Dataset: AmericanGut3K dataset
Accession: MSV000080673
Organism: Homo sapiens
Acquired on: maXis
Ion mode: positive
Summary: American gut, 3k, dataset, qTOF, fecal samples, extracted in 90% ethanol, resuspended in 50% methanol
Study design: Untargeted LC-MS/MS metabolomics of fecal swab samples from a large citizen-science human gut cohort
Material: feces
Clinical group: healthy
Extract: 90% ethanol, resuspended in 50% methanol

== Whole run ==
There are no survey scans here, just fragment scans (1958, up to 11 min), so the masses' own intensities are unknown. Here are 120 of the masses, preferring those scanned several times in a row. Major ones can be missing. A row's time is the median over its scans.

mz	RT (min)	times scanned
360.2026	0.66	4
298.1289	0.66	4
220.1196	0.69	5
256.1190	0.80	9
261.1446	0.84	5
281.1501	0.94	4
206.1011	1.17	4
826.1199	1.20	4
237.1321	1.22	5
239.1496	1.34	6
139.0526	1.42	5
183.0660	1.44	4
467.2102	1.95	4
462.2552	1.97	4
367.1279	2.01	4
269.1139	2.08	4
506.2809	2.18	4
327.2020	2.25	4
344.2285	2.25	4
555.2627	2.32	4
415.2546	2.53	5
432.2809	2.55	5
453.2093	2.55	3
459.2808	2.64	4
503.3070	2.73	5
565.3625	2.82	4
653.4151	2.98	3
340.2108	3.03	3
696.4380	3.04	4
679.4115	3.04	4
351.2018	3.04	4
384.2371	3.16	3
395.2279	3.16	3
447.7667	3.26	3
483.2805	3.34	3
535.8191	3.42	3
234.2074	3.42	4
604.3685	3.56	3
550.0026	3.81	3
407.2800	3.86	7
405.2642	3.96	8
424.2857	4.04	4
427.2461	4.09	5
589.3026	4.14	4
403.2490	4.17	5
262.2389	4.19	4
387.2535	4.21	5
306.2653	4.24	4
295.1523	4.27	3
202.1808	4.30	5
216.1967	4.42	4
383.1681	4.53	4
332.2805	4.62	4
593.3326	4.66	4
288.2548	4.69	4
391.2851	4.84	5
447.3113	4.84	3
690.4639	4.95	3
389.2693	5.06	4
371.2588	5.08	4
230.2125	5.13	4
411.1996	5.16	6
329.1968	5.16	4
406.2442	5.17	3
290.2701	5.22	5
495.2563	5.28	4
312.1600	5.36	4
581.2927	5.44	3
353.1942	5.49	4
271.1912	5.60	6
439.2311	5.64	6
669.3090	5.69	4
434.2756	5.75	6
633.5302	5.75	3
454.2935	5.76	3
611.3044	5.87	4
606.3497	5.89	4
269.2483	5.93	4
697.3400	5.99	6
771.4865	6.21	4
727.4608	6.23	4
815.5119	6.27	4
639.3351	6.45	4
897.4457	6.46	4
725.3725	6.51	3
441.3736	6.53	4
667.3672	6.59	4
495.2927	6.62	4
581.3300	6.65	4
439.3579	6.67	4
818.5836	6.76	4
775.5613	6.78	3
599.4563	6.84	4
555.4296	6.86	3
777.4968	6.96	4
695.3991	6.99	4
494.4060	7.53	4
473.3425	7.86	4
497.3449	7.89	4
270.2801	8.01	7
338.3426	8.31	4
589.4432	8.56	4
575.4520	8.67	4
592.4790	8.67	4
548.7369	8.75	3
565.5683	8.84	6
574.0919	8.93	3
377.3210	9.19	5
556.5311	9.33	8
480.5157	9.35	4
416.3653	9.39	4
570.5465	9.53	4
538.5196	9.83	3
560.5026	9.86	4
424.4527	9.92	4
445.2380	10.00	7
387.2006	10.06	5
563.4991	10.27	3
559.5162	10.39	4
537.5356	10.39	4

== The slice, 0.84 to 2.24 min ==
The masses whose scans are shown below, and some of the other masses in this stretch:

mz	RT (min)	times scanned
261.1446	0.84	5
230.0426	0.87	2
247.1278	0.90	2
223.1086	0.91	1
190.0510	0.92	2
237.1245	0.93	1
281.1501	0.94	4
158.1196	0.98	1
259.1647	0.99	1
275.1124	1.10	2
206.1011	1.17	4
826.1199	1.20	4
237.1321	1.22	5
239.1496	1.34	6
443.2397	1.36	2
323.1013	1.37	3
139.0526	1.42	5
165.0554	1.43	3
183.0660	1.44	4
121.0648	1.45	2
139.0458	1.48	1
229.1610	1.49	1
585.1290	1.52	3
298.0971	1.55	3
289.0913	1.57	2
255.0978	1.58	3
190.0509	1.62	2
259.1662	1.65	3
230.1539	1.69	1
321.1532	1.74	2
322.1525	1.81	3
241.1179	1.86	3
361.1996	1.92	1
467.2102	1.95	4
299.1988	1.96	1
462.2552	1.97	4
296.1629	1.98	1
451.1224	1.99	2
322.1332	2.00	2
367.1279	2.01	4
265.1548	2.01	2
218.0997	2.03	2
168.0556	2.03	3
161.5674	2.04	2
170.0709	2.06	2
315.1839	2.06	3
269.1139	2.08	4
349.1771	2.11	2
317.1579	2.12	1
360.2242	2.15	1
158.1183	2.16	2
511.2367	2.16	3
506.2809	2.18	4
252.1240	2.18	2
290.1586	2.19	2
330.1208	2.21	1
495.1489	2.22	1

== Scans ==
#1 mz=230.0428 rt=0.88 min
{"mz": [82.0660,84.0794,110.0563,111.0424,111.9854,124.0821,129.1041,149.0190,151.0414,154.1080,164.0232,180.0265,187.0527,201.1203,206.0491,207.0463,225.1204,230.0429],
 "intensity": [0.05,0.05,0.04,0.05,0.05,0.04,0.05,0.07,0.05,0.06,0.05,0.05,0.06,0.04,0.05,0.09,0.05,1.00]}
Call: Tentative composition C10H9NNaO4+. Another ion of the same compound would help confirm this.

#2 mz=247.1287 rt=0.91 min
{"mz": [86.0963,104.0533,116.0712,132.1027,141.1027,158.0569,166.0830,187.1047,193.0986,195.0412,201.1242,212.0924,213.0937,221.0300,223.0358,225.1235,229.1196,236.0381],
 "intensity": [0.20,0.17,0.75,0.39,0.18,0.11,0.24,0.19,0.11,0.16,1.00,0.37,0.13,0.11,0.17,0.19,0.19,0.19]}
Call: Precursor loses H2O to 229.1196, H2O + NH3 to 212.0924, CH2O2 to 201.1242. Formula candidates: C10H19N2O5+ 0.92. Top candidate: [M+H]+ of C10H18N2O5. Assuming C10H19N2O5+: fragments: 229.1196 C10H17N2O4+, 212.0924 C10H14NO4+, 201.1242 C9H17N2O3+, 193.0986 C10H13N2O2+, 141.1027 C7H13N2O+, 132.1027 C6H14NO2+, 116.0712 C5H10NO2+, 86.0963 C5H12N+. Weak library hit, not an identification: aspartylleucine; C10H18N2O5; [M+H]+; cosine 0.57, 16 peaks.

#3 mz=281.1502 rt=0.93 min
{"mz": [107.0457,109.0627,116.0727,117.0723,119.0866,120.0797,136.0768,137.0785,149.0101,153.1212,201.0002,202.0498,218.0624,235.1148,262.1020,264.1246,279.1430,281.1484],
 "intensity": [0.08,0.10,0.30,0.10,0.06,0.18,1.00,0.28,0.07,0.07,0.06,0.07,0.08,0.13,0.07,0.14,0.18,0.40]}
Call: C14H21N2O4+; most likely C14H20N2O4 as [M+H]+. No structure assigned. Class: Carboxylic acids and derivatives.
Peaks:
  107.0457 = C2H7N2O3+ loss of C12H14O
  119.0866 = C9H11+ loss of C5H10N2O4
  136.0768 = C8H10NO+ loss of C6H11NO3
  264.1246 = C14H18NO4+ loss of NH3
  281.1484 = precursor
Ranked candidates for C14H20N2O4 [M+H]+:
  Tyrosyl-Valine, CC(C)C(NC(=O)C(N)Cc1ccc(O)cc1)C(=O)O (0.12)
  CCCC(NC(=O)C(N)Cc1ccc(O)cc1)C(=O)O (in silico) (0.08)
  something else (0.80)

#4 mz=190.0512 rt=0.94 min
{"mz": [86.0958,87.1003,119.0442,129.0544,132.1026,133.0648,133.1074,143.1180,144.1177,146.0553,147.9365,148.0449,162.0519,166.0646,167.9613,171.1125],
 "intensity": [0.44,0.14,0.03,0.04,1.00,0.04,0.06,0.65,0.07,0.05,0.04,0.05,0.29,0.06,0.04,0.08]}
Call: Tentative composition C10H8NO3+. Some main peaks are unassigned, so the spectrum may be mixed.

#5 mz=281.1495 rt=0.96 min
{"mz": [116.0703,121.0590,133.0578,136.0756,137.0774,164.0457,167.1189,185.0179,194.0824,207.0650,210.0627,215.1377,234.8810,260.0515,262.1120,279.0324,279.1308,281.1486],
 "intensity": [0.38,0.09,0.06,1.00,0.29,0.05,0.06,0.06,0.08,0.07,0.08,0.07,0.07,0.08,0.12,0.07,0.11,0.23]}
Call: [M+H]+ of C14H20N2O4; a weak lead is Tyrosyl-Valine, CC(C)C(NC(=O)C(N)Cc1ccc(O)cc1)C(=O)O or something close to it. Class: Carboxylic acids and derivatives.
Peaks:
  116.0703 = C5H10NO2+ loss of C9H11NO2
  136.0756 = C8H10NO+ loss of C6H11NO3
  167.1189 = C9H15N2O+ loss of C5H6O3
  194.0824 = C10H12NO3+ loss of C4H9NO
  207.0650 = C11H11O4+ loss of C3H10N2
  281.1486 = precursor
Ranked candidates for C14H20N2O4 [M+H]+:
  Tyrosyl-Valine, CC(C)C(NC(=O)C(N)Cc1ccc(O)cc1)C(=O)O (0.08)
  CCCC(NC(=O)C(N)Cc1ccc(O)cc1)C(=O)O (in silico) (0.04)
  something else (0.88)

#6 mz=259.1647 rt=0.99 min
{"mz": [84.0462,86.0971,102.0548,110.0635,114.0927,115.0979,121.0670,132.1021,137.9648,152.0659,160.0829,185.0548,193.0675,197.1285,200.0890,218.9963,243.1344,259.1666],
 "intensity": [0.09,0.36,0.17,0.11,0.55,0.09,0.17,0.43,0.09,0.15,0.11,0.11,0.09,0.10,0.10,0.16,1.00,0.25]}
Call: Tentative composition C12H23N2O4+. Class: Carboxylic acids and derivatives.
Peaks:
  86.0971 = C5H12N+ loss of C7H11NO4
  102.0548 = C4H8NO2+ loss of C8H15NO2
  132.1021 = C6H14NO2+ loss of C6H9NO2
  197.1285 = C10H17N2O2+ loss of C2H6O2
  243.1344 = C11H19N2O4+ loss of CH4
  259.1666 = precursor

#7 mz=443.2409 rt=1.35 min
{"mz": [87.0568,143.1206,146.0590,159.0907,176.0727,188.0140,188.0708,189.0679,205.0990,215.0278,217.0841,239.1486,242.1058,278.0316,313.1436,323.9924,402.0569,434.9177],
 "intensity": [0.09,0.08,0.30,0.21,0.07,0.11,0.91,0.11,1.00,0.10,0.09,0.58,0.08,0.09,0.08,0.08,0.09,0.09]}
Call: No annotation.

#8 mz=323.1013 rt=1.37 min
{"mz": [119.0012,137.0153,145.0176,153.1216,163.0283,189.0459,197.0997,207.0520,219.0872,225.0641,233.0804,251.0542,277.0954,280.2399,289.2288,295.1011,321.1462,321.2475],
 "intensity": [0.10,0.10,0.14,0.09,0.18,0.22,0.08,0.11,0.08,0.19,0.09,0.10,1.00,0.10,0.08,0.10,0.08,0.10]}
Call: Tentative composition C11H20N2O7P+.
Peaks:
  207.0520 = C10H9NO4+•
  225.0641 = C6H14N2O5P+ loss of C5H6O2
  277.0954 = C10H18N2O5P+ loss of CH2O2
Ranked candidates for C11H19N2O7P [M+H]+:
  CC(C)(C)c1onc(OCP(=O)(O)O)c1CC(N)C(=O)O (0.38)
  something else (0.62)

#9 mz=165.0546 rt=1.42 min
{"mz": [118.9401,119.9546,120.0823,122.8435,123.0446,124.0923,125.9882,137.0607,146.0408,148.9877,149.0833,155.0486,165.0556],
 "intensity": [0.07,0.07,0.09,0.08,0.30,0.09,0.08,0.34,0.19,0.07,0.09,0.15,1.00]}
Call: Precursor loses CO to 137.0607, C2H2O to 123.0446. By mass alone: 123.0446 C7H7O2+.

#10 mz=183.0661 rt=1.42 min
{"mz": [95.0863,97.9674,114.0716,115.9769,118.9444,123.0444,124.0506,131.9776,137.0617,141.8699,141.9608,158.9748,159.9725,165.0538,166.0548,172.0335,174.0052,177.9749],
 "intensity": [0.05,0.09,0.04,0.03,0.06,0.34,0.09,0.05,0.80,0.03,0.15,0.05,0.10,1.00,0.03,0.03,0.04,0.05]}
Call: Tentative composition C9H11O4+. Another ion of the same compound would help confirm this.

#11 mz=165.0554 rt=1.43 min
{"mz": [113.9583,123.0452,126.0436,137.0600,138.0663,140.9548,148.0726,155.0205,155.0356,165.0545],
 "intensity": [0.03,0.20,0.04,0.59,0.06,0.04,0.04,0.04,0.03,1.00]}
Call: Tentative composition C9H9O3+. This scan alone may not settle the call.
Peaks:
  123.0452 = C7H7O2+ loss of C2H2O
  137.0600 = C8H9O2+ loss of CO
  165.0545 = precursor

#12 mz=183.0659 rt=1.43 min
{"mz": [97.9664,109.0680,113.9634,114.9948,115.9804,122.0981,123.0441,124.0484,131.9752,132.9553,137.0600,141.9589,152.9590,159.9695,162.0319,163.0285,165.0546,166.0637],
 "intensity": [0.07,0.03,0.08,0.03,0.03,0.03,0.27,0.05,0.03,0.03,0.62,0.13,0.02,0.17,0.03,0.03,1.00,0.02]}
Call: Tentative composition C9H11O4+. Another ion of the same compound would help confirm this.
Peaks:
  123.0441 = C7H7O2+ loss of C2H4O2
  137.0600 = C8H9O2+ loss of CH2O2
  165.0546 = C9H9O3+ loss of H2O

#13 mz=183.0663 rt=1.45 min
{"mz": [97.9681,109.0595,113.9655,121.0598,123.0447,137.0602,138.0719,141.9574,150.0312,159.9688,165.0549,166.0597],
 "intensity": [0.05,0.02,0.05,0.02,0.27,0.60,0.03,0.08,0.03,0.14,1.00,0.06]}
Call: Tentatively 3,5-Dihydroxyphenylpropionoic acid, O=C(O)CCc1cc(O)cc(O)c1 (C9H10O4, [M+H]+).
Peaks:
  123.0447 = C7H7O2+ loss of C2H4O2
  137.0602 = C8H9O2+ loss of CH2O2
  165.0549 = C9H9O3+ loss of H2O
Ranked candidates for C9H10O4 [M+H]+:
  3,5-Dihydroxyphenylpropionoic acid, O=C(O)CCc1cc(O)cc(O)c1 (0.61)
  something else (0.39)

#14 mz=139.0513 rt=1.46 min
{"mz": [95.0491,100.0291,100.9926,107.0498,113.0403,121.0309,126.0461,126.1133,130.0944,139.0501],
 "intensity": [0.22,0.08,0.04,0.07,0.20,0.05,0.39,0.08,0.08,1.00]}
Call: Tentative composition C6H7N2O2+. This scan alone may not settle the call.

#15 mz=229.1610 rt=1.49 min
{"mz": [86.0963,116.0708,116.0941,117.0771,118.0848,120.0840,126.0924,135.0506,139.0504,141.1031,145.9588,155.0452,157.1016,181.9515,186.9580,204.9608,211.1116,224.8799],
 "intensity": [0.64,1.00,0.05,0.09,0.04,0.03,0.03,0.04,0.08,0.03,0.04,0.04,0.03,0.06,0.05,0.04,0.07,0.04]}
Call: Unassigned.

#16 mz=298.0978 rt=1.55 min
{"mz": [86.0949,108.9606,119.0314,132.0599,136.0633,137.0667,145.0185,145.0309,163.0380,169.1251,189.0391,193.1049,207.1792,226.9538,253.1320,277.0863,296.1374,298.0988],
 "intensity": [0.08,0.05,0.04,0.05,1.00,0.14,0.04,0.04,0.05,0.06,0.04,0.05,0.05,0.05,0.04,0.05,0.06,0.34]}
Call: Tentatively 5'-methylthioadenosine, CSCC1OC(n2cnc3c(N)ncnc32)C(O)C1O (C11H15N5O3S, [M+H]+). Class: 5'-deoxyribonucleosides.
Peaks:
  132.0599 = C4H10N3S+ loss of C7H6N2O3
  136.0633 = C7H8N2O+•
  298.0988 = precursor
Ranked candidates for C11H15N5O3S [M+H]+:
  5'-methylthioadenosine, CSCC1OC(n2cnc3c(N)ncnc32)C(O)C1O (0.58)
  CSC1C(O)C(CO)OC1n1cnc2c(N)ncnc21 (0.12)
  CC1(n2cnc3c(N)ncnc32)OC(CO)C(O)C1S (0.06)
  CC(O)C1OC(n2cnc3c(N)ncnc32)C(S)C1O (0.03)
  something else (0.21)

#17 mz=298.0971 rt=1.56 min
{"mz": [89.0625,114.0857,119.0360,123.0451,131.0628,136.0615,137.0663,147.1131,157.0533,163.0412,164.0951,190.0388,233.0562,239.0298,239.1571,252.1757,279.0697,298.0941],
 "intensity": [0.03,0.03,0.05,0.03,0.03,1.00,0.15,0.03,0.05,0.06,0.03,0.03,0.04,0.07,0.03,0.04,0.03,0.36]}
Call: Tentatively 5'-methylthioadenosine, CSCC1OC(n2cnc3c(N)ncnc32)C(O)C1O (C11H15N5O3S, [M+H]+).
Peaks:
  119.0360 = C5H3N4+ loss of C6H13NO3S
  136.0615 = C5H6N5+ loss of C6H10O3S
Ranked candidates for C11H15N5O3S [M+H]+:
  5'-methylthioadenosine, CSCC1OC(n2cnc3c(N)ncnc32)C(O)C1O (0.69)
  something else (0.31)

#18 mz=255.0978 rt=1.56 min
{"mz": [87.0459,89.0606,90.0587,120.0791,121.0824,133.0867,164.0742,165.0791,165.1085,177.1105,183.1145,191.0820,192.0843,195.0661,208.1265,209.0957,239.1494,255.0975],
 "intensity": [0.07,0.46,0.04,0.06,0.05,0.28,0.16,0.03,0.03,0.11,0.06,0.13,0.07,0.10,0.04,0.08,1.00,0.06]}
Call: The ion is C11H15N2O5+. This scan alone may not settle the call. Some main peaks are unassigned, so the spectrum may be mixed.

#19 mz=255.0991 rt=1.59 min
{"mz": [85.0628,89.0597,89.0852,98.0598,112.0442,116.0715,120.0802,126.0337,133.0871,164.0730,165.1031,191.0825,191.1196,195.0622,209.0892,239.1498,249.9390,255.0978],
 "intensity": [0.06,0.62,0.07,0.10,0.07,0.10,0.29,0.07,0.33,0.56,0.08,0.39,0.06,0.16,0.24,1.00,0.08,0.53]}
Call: The ion is C11H15N2O5+.

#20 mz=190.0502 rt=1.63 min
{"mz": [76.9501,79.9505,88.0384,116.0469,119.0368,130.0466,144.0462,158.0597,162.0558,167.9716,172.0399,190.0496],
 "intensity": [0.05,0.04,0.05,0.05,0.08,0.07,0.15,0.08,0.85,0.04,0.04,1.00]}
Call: Likely Kynurenic acid, O=C(O)c1cc(=O)c2ccccc2[nH]1 (C10H7NO3, [M+H]+). Class: Quinolines and derivatives.
Peaks:
  162.0558 = C9H8NO2+ loss of CO
  172.0399 = C10H6NO2+ loss of H2O
  190.0496 = precursor
Ranked candidates for C10H7NO3 [M+H]+:
  Kynurenic acid, O=C(O)c1cc(=O)c2ccccc2[nH]1 (0.76)
  8-hydroxy-2-quinolinecarboxylic acid, O=C(O)c1ccc2cccc(O)c2n1 (0.05)
  something else (0.19)

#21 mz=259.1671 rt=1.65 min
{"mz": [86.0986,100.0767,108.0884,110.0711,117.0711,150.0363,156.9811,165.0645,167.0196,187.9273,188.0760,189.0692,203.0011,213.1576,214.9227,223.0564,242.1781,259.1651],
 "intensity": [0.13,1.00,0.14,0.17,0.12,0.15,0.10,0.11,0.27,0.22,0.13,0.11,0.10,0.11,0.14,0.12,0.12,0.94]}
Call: Tentative composition C12H23N2O4+. This scan alone may not settle the call.

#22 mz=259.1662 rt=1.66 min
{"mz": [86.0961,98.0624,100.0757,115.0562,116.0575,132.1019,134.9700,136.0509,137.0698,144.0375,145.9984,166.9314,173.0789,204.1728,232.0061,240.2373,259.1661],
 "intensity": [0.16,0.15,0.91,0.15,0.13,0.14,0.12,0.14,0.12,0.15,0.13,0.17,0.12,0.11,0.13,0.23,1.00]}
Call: C12H23N2O4+; most likely C12H22N2O4 as [M+H]+. No structure assigned.

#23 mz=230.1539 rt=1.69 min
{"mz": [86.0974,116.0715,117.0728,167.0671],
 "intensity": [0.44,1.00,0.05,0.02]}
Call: By mass alone: 86.0974 C5H12N+.

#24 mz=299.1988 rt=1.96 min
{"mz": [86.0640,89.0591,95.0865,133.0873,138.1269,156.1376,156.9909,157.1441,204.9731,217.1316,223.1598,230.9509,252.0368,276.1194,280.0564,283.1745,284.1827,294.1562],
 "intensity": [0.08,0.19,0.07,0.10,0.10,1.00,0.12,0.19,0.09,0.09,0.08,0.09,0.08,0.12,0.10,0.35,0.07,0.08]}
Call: By mass alone: 133.0873 C6H13O3+, 95.0865 C7H11+, 89.0591 C4H9O2+.

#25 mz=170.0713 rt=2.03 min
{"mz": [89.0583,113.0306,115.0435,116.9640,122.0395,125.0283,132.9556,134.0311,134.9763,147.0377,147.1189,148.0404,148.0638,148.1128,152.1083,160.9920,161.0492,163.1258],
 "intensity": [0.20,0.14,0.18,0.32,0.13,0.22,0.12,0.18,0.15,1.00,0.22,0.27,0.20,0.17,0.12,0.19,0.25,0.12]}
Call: Unassigned.

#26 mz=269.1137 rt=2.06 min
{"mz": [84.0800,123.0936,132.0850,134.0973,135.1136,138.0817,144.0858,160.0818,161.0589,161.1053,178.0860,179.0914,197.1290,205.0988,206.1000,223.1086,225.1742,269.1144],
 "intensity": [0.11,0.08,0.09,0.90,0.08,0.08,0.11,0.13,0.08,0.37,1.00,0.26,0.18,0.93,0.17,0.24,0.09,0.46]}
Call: C12H17N2O5+; most likely C12H16N2O5 as [M+H]+. No structure assigned. Class: Carboxylic acids and derivatives.
Peaks:
  134.0973 = C9H12N+ loss of C3H5NO5
  178.0860 = C10H12NO2+ loss of C2H5NO3
  197.1290 = C10H17N2O2+ loss of C2O3
  205.0988 = C11H13N2O2+ loss of CH2O2 + H2O
  223.1086 = C11H15N2O3+ loss of CH2O2
  269.1144 = precursor
Ranked candidates for C12H16N2O5 [M+H]+:
  NC(CCCCn1c(C=O)ccc1C(=O)O)C(=O)O (in silico) (0.18)
  something else (0.82)

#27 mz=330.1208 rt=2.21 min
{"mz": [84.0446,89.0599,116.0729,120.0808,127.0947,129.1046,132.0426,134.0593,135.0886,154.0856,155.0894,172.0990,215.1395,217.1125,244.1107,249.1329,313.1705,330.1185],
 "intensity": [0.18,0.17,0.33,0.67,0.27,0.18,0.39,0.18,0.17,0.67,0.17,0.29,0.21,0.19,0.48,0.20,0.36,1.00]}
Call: By mass alone: 120.0808 C8H10N+, 89.0599 C4H9O2+, 84.0446 C4H6NO+.

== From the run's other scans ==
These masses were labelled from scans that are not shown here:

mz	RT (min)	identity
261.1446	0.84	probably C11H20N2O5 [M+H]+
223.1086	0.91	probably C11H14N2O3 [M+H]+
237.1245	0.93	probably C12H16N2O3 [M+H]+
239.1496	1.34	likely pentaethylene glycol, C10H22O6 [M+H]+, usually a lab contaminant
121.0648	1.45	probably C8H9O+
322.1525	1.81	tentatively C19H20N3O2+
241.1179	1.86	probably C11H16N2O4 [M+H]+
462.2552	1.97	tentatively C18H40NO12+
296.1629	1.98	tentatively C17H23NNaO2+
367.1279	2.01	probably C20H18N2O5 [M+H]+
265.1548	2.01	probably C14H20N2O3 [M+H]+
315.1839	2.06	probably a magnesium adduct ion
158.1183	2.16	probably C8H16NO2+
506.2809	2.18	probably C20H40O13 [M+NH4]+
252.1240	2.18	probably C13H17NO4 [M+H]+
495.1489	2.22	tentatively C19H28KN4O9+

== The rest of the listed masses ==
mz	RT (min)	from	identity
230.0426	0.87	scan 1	tentatively C10H9NNaO4+
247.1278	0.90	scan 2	unknown
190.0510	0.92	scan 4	tentatively C10H8NO3+ (the spectrum may be mixed)
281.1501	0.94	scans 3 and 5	tentatively Tyrosyl-Valine or an isomer, C14H20N2O4 [M+H]+
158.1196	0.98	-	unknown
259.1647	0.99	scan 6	tentatively C12H23N2O4+
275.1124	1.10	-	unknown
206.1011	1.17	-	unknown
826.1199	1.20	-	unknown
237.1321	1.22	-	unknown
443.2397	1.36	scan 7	unknown
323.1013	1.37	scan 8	tentatively C11H20N2O7P+
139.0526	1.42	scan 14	tentatively C6H7N2O2+
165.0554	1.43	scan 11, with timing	probably [M+H-H2O]+ of the molecule that gives 183.0660 (tentatively 3,5-Dihydroxyphenylpropionoic acid)
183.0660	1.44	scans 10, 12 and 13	tentatively 3,5-Dihydroxyphenylpropionoic acid, C9H10O4 [M+H]+
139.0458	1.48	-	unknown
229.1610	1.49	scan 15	unknown
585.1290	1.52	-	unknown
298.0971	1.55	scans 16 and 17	tentatively 5'-methylthioadenosine, C11H15N5O3S [M+H]+
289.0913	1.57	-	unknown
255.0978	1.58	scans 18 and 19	probably C11H15N2O5+ (the spectrum may be mixed)
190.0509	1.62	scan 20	likely Kynurenic acid, C10H7NO3 [M+H]+
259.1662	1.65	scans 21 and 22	probably C12H22N2O4 [M+H]+
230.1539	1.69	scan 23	unknown
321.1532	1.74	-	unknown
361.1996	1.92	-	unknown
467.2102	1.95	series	likely an ethoxylated polymer, one of a series 44.026 Da apart in neutral mass
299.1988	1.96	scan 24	unknown
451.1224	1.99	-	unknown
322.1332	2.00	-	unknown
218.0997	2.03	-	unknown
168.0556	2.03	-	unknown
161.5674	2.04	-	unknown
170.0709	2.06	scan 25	unknown
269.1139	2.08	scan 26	probably C12H16N2O5 [M+H]+
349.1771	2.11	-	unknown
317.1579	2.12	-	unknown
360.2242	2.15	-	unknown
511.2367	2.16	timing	probably [M+Na]+ of the molecule that gives 506.2809 (C20H40O13)
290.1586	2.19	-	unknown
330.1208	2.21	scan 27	unknown

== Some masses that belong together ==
- At 1.44 min, 2 masses probably come from one molecule, tentatively 3,5-Dihydroxyphenylpropionoic acid (C9H10O4): 183.0660 [M+H]+ and 165.0554 [M+H-H2O]+.
- At 2.18 min, 2 masses probably come from one molecule, C20H40O13: 506.2809 [M+NH4]+ and 511.2367 [M+Na]+.